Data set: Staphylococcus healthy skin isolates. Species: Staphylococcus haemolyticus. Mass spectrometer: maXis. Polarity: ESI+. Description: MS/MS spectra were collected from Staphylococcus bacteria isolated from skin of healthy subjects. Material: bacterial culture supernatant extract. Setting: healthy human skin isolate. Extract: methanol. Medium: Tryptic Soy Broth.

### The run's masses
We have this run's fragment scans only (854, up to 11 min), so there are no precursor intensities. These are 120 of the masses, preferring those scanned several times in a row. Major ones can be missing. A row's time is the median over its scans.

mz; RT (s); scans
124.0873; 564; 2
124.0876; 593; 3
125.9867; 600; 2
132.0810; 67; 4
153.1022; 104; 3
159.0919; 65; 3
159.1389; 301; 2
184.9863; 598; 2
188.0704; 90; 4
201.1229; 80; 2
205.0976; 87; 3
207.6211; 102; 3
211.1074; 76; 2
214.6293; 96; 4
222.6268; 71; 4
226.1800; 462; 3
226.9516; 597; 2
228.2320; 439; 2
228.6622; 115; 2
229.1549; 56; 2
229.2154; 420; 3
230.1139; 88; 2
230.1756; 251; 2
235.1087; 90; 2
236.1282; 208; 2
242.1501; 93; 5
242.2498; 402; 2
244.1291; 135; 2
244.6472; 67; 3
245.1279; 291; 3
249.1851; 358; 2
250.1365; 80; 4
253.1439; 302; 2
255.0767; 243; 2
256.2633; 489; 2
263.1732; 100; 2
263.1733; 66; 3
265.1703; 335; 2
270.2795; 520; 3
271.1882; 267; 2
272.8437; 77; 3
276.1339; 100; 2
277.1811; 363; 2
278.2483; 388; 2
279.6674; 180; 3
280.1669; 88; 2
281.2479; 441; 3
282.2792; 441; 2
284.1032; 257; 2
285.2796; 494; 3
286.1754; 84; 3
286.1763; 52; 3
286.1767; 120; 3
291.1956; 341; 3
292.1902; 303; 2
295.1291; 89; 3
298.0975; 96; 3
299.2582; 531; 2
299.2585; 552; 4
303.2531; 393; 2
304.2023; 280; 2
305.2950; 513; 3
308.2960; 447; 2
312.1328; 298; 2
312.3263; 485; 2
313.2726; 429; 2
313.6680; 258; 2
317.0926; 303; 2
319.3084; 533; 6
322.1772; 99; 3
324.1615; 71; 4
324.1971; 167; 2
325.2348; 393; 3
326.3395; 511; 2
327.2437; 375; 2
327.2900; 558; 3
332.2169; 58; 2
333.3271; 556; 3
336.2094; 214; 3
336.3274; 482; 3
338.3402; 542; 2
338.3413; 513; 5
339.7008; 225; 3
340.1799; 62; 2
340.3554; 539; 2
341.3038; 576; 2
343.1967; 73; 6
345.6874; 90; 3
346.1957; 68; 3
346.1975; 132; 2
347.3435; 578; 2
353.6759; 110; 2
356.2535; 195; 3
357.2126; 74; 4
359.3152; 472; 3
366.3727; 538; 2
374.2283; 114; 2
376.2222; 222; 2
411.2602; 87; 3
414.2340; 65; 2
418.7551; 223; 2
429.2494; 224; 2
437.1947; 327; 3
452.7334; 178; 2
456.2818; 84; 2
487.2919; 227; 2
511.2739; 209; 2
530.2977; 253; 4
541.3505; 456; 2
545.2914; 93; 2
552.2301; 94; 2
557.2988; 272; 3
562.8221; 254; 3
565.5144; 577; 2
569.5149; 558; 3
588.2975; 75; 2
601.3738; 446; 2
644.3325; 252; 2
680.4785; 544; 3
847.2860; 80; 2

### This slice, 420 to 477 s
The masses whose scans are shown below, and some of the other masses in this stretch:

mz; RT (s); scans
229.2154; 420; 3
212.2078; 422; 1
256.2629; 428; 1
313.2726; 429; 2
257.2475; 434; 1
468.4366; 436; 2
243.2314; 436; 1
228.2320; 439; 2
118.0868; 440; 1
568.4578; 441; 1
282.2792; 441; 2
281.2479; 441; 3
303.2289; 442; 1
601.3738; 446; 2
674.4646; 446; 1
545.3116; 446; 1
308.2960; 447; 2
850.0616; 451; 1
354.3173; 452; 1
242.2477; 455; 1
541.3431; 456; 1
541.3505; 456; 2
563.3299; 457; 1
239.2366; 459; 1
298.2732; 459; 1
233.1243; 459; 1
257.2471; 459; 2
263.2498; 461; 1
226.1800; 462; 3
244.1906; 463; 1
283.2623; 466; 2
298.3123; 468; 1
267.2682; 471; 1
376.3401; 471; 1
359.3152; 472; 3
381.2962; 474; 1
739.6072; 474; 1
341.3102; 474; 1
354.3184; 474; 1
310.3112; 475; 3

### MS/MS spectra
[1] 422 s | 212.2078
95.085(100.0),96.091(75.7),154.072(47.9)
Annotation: Tentative composition C14H27O+. The selected precursor is its M+1 isotope peak.

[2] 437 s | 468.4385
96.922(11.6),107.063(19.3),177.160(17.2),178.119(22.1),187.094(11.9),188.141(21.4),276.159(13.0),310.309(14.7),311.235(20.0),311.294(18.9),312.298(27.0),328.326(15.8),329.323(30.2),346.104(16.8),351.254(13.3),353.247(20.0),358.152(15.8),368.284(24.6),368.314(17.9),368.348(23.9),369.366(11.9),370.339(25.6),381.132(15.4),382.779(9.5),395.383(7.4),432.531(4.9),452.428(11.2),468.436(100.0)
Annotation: Tentative composition C29H58NO3+. A better scan would help confirm this. Some main peaks are unassigned, so the spectrum may be mixed.

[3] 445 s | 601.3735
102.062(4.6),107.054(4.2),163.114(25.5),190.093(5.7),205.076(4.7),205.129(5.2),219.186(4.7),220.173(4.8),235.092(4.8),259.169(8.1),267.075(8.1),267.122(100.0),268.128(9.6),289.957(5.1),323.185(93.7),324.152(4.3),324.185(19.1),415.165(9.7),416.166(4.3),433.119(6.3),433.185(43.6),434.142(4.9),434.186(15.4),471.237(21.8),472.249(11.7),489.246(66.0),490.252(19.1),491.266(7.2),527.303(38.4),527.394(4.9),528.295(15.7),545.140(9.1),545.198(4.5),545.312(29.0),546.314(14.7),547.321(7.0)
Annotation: Tentative composition C35H53O8+.
Peak assignments:
547.321: C31H47O8+ loss of C4H6
545.312: C31H45O8+ loss of C4H8
527.303: C31H43O7+ loss of C4H10O
491.266: C27H39O8+
489.246: C27H37O8+
471.237: C27H35O7+
433.185: C23H29O8+
323.185: C18H27O5+
267.122: C14H19O5+
259.169: C17H23O2+
Structure candidates for C35H52O8 [M+H]+, most likely first:
CC(C)(C)c1cc(CCC(=O)OCC(CO)(CO)COC(=O)CCc2cc(C(C)(C)C)c(O)c(C(C)(C)C)c2)ccc1O (in silico) 13%
something else 87%

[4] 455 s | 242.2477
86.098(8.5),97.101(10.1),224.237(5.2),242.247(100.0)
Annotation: Ion C15H32NO+, likely [M+H]+ of C15H31NO; structure open.
Peak assignments:
242.247: C15H32NO+ precursor
224.237: C15H30N+ loss of H2O
97.101: C7H13+
86.098: C5H12N+
Structure candidates for C15H31NO [M+H]+, most likely first:
octapinol, CCCC(CCC)CC1CCN(CCO)CC1 27%
CCCCCCCCCC1CC(O)CC(C)N1 11%
1-[(2R,6R)-6-methylpiperidin-2-yl]nonan-3-ol, CCCCCCC(O)CCC1CCCC(C)N1 6%
something else 56%

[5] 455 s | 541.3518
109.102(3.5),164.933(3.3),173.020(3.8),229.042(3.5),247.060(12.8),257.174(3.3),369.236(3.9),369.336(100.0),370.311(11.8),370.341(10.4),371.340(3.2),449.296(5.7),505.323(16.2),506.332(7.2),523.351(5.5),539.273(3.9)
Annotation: A weak lead: LPG 20:0, C26H53O9P, [M+H]+.
Peak assignments:
505.323: C26H50O7P+ loss of 2 H2O
369.336: C23H45O3+

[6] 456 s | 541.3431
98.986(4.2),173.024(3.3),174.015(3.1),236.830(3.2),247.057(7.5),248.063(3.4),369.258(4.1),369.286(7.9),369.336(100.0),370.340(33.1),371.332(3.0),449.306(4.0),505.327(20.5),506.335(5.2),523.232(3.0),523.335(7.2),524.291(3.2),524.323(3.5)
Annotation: A weak lead: LPG 20:0, C26H53O9P, [M+H]+.
Peak assignments:
523.335: C26H52O8P+ loss of H2O
505.327: C26H50O7P+ loss of 2 H2O
369.336: C23H45O3+

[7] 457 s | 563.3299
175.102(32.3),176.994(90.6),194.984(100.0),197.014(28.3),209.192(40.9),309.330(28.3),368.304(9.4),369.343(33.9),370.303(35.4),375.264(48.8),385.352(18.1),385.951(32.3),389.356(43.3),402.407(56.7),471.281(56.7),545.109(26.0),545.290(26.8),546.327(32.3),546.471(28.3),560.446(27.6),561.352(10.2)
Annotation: Appears at about the same time as scan 5, and the two masses fit one molecule, C26H53O9P, as [M+H]+ there and [M+Na]+ here. So this ion is probably C26H53NaO9P+.

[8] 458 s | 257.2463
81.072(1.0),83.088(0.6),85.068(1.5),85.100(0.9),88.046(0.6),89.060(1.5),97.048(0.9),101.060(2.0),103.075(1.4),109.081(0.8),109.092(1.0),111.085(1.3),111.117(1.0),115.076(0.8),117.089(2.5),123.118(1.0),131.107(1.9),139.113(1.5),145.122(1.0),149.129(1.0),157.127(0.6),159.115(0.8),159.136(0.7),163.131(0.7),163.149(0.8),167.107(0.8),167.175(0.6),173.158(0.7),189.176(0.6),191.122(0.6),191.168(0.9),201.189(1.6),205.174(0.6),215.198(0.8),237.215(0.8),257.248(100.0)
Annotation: Composition C16H33O2+; not identified further.

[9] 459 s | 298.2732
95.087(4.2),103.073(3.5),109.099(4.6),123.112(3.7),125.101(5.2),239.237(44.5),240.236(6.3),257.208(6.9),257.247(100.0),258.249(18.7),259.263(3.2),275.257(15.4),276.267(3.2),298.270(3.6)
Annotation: Composition C18H36NO2+; not identified further. A better scan would help confirm this.
Peak assignments:
298.270: C18H36NO2+ precursor
257.247: C16H33O2+ loss of C2H3N
239.237: C16H31O+ loss of C2H5NO
95.087: C7H11+

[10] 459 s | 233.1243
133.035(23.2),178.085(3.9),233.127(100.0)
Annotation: Composition C11H18N2NaO2+; not identified further. Another ion of the same compound would help confirm this.

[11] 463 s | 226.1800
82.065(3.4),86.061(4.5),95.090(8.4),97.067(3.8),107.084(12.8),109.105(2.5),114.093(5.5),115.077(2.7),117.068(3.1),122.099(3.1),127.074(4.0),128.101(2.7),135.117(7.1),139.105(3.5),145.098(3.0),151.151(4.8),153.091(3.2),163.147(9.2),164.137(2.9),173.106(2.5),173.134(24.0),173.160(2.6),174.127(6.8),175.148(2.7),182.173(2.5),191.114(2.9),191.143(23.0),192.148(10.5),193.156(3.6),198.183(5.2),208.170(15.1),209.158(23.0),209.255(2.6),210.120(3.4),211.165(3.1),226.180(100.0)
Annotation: Tentative composition C13H24NO2+.
Peak assignments:
226.180: C13H24NO2+ precursor
208.170: C13H22NO+ loss of H2O
198.183: C12H24NO+ loss of CO
191.143: C13H19O+ loss of H2O + NH3
174.127: C12H16N+
173.134: C13H17+ loss of 2 H2O + NH3
163.147: C12H19+ loss of CH5NO2
153.091: C9H13O2+ loss of C4H11N
135.117: C10H15+ loss of C3H9NO2
127.074: C7H11O2+ loss of C6H13N
117.068: C9H9+
115.077: C6H11O2+
114.093: C6H12NO+
107.084: C8H11+
86.061: C4H8NO+
82.065: C5H8N+

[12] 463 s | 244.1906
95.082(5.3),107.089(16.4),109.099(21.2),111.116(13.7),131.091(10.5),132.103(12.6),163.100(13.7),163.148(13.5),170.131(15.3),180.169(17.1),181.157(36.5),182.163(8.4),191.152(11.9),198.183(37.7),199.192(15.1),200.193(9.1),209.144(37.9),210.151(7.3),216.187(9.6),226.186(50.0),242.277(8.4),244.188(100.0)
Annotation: Tentative composition C13H26NO3+.

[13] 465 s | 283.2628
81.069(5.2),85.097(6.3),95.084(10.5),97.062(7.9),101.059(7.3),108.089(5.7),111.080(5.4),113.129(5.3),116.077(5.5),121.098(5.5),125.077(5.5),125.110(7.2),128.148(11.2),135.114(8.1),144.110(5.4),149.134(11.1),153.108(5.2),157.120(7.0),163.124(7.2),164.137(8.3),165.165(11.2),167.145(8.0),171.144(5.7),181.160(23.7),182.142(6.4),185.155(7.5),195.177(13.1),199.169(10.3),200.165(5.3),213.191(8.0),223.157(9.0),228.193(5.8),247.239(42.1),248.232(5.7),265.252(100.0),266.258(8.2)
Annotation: Composition C18H35O2+; not identified further. Class: Fatty Acyls.
Peak assignments:
265.252: C18H33O+ loss of H2O
199.169: C12H23O2+ loss of C6H12
185.155: C11H21O2+ loss of C7H14
181.160: C12H21O+
165.165: C12H21+
149.134: C11H17+
111.080: C7H11O+
101.059: C5H9O2+
95.084: C7H11+
81.069: C6H9+

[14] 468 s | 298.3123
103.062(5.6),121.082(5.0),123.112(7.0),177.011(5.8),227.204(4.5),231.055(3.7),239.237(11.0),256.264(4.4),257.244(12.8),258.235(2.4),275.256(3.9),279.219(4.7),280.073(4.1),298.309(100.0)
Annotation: Tentative composition C19H40NO+. A better scan would help confirm this.

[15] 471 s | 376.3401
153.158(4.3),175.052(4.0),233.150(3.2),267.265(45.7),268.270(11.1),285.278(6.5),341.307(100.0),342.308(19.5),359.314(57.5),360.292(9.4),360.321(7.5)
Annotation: A weak lead: MG 18:0, C21H42O4, [M+NH4]+.
Peak assignments:
359.314: C21H43O4+ loss of NH3
341.307: C21H41O3+ loss of H2O + NH3
285.278: C18H37O2+ loss of C3H9NO2
267.265: C18H35O+

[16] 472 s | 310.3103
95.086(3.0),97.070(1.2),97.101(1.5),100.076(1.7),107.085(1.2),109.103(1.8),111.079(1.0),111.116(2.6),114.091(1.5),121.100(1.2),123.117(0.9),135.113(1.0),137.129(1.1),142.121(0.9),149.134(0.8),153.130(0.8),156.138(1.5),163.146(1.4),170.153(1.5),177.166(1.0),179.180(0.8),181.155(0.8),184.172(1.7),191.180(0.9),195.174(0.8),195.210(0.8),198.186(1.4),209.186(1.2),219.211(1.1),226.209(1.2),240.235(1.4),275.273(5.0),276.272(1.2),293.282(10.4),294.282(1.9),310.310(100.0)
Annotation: A weak lead: FA 20:1 amide, C20H39NO, [M+H]+.
Peak assignments:
310.310: C20H40NO+ precursor
294.282: C19H36NO+ loss of CH4
293.282: C20H37O+ loss of NH3
275.273: C20H35+ loss of H2O + NH3
240.235: C15H30NO+ loss of C5H10
198.186: C12H24NO+
195.210: C14H27+
195.174: C13H23O+
179.180: C13H23+
170.153: C10H20NO+
156.138: C9H18NO+
149.134: C11H17+
142.121: C8H16NO+
123.117: C9H15+
121.100: C9H13+
114.091: C6H12NO+
111.116: C8H15+
111.079: C7H11O+
107.085: C8H11+
100.076: C5H10NO+
97.101: C7H13+
95.086: C7H11+

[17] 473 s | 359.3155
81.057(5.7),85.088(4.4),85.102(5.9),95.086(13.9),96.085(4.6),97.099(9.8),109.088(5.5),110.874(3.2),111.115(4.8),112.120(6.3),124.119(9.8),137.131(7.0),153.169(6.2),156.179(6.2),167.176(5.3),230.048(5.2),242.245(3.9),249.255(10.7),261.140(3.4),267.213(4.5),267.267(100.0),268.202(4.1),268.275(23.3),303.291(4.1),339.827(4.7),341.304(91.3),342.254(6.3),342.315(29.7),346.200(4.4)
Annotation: Appears at about the same time as scan 15, and the two masses fit one molecule, C21H42O4, as [M+NH4]+ there and [M+H]+ here. The ion is then C21H43O4+.
Peak assignments:
341.304: C21H41O3+ loss of H2O
303.291: C18H39O3+ loss of C3H4O
267.267: C18H35O+ loss of C3H8O3
249.255: C18H33+
137.131: C10H17+
111.115: C8H15+
95.086: C7H11+
85.102: C6H13+

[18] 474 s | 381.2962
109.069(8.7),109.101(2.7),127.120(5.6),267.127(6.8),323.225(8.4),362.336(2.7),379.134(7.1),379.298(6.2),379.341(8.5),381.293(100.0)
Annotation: Elutes with scan 15, and together they fit one molecule, C21H42O4, as [M+NH4]+ there and [M+Na]+ here. The ion is then C21H42NaO4+.

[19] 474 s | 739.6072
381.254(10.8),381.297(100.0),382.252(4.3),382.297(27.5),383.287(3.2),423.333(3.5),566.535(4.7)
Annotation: Comes out with scan 15, and the two masses fit one molecule, C21H42O4, as [M+NH4]+ there and [2M+Na]+ here. So this ion is probably C42H84NaO8+.

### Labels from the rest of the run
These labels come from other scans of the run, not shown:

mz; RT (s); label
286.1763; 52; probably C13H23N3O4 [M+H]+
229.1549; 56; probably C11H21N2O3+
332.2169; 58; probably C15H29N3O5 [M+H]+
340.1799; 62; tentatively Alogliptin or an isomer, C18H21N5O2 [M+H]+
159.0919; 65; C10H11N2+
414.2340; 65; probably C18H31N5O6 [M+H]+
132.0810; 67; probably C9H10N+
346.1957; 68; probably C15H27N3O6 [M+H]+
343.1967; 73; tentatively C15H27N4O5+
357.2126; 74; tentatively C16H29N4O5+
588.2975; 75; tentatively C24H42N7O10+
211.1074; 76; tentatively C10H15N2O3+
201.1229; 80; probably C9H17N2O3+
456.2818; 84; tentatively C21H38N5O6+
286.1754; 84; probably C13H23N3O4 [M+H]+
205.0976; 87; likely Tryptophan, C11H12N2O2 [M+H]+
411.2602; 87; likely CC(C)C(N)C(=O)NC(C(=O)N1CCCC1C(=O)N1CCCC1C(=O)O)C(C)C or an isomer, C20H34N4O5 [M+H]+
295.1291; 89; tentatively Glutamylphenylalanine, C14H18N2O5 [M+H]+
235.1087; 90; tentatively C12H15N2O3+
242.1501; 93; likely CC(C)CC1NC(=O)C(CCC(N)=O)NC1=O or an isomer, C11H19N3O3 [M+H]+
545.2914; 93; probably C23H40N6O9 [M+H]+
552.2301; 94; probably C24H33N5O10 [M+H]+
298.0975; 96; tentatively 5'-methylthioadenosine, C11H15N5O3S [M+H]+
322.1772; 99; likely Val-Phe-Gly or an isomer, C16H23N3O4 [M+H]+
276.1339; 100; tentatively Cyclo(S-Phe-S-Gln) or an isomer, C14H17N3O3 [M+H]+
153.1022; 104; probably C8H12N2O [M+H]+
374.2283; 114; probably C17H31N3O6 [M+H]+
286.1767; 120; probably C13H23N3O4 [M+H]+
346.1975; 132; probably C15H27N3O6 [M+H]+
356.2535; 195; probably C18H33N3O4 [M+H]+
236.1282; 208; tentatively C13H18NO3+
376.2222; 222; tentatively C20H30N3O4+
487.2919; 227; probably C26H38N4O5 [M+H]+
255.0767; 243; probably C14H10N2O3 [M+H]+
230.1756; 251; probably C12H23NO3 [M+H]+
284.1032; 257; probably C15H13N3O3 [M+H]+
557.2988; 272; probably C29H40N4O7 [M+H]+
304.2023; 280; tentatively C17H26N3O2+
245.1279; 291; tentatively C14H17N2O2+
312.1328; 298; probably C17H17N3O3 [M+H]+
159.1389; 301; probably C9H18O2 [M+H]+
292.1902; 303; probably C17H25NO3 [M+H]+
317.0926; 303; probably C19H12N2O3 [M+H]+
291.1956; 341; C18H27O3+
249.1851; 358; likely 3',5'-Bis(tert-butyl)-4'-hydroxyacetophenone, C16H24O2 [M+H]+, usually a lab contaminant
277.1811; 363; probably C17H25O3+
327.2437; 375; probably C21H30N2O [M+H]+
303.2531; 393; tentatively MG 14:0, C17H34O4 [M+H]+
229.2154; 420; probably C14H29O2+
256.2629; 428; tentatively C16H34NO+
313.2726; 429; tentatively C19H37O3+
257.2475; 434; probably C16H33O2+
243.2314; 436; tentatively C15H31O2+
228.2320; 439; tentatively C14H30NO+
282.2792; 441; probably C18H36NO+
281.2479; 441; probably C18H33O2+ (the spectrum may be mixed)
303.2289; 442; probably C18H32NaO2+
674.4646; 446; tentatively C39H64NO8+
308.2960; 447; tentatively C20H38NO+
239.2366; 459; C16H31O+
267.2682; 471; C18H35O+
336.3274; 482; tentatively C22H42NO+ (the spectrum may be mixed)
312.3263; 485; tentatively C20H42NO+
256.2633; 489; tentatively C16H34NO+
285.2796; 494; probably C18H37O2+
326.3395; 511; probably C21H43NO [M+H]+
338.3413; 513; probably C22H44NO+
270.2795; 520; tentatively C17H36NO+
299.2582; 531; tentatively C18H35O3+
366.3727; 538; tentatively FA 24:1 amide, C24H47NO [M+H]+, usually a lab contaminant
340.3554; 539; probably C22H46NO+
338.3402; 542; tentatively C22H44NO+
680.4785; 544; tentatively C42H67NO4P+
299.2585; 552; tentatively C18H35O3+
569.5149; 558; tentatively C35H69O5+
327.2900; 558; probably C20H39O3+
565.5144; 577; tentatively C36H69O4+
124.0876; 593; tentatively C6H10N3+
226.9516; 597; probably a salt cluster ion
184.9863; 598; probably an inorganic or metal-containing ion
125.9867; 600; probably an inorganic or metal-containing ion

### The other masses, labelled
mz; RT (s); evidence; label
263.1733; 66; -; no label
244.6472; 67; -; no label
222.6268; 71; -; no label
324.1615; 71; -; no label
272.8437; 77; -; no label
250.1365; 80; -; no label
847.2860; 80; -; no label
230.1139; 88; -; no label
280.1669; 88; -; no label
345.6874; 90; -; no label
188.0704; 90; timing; probably [M+H-NH3]+ of the molecule that gives 205.0976 (likely Tryptophan)
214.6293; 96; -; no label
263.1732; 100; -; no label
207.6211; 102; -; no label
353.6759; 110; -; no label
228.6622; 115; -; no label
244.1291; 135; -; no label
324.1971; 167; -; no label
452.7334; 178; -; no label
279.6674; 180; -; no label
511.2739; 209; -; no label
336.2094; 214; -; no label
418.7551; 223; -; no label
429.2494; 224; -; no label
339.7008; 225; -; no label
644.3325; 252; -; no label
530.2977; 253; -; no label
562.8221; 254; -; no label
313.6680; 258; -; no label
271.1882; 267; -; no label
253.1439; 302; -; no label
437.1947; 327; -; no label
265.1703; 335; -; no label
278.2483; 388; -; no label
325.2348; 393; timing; probably [M+Na]+ of the molecule that gives 303.2531 (tentatively MG 14:0)
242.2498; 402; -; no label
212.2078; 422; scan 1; perhaps an isotope peak of C14H27O+
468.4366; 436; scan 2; tentatively C29H58NO3+ (the spectrum may be mixed)
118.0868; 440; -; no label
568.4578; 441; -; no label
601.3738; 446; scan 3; tentatively C35H53O8+
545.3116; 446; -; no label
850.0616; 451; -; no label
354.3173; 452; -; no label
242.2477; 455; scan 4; probably C15H31NO [M+H]+
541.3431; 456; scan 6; tentatively LPG 20:0, C26H53O9P [M+H]+
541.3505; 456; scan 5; tentatively LPG 20:0, C26H53O9P [M+H]+
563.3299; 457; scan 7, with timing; probably [M+Na]+ of the molecule that gives 541.3505 (tentatively LPG 20:0)
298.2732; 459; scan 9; probably C18H36NO2+
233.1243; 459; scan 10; probably C11H18N2NaO2+
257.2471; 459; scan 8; probably C16H33O2+
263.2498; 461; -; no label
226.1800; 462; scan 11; tentatively C13H24NO2+
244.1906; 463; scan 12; tentatively C13H26NO3+
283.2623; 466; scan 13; C18H35O2+
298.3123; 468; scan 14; tentatively C19H40NO+
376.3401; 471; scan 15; tentatively MG 18:0, C21H42O4 [M+NH4]+
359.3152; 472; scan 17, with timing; probably [M+H]+ of the molecule that gives 376.3401 (tentatively MG 18:0)
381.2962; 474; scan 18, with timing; probably [M+Na]+ of the molecule that gives 376.3401 (tentatively MG 18:0)
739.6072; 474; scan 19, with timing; probably [2M+Na]+ of the molecule that gives 376.3401 (tentatively MG 18:0)
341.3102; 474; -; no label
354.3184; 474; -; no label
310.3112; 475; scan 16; tentatively FA 20:1 amide, C20H39NO [M+H]+
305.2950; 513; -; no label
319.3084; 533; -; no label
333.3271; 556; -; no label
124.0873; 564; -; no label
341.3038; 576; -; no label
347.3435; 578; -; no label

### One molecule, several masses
- At 87 s, 2 masses probably come from one molecule, likely Tryptophan (C11H12N2O2): 205.0976 [M+H]+ and 188.0704 [M+H-NH3]+.
- At 393 s, 2 masses probably come from one molecule, tentatively MG 14:0 (C17H34O4): 303.2531 [M+H]+ and 325.2348 [M+Na]+.
- At 456 s, 2 masses probably come from one molecule, tentatively LPG 20:0 (C26H53O9P): 541.3505 [M+H]+ and 563.3299 [M+Na]+.
- At 471 s, 4 masses probably come from one molecule, tentatively MG 18:0 (C21H42O4): 376.3401 [M+NH4]+, 359.3152 [M+H]+, 381.2962 [M+Na]+ and 739.6072 [2M+Na]+.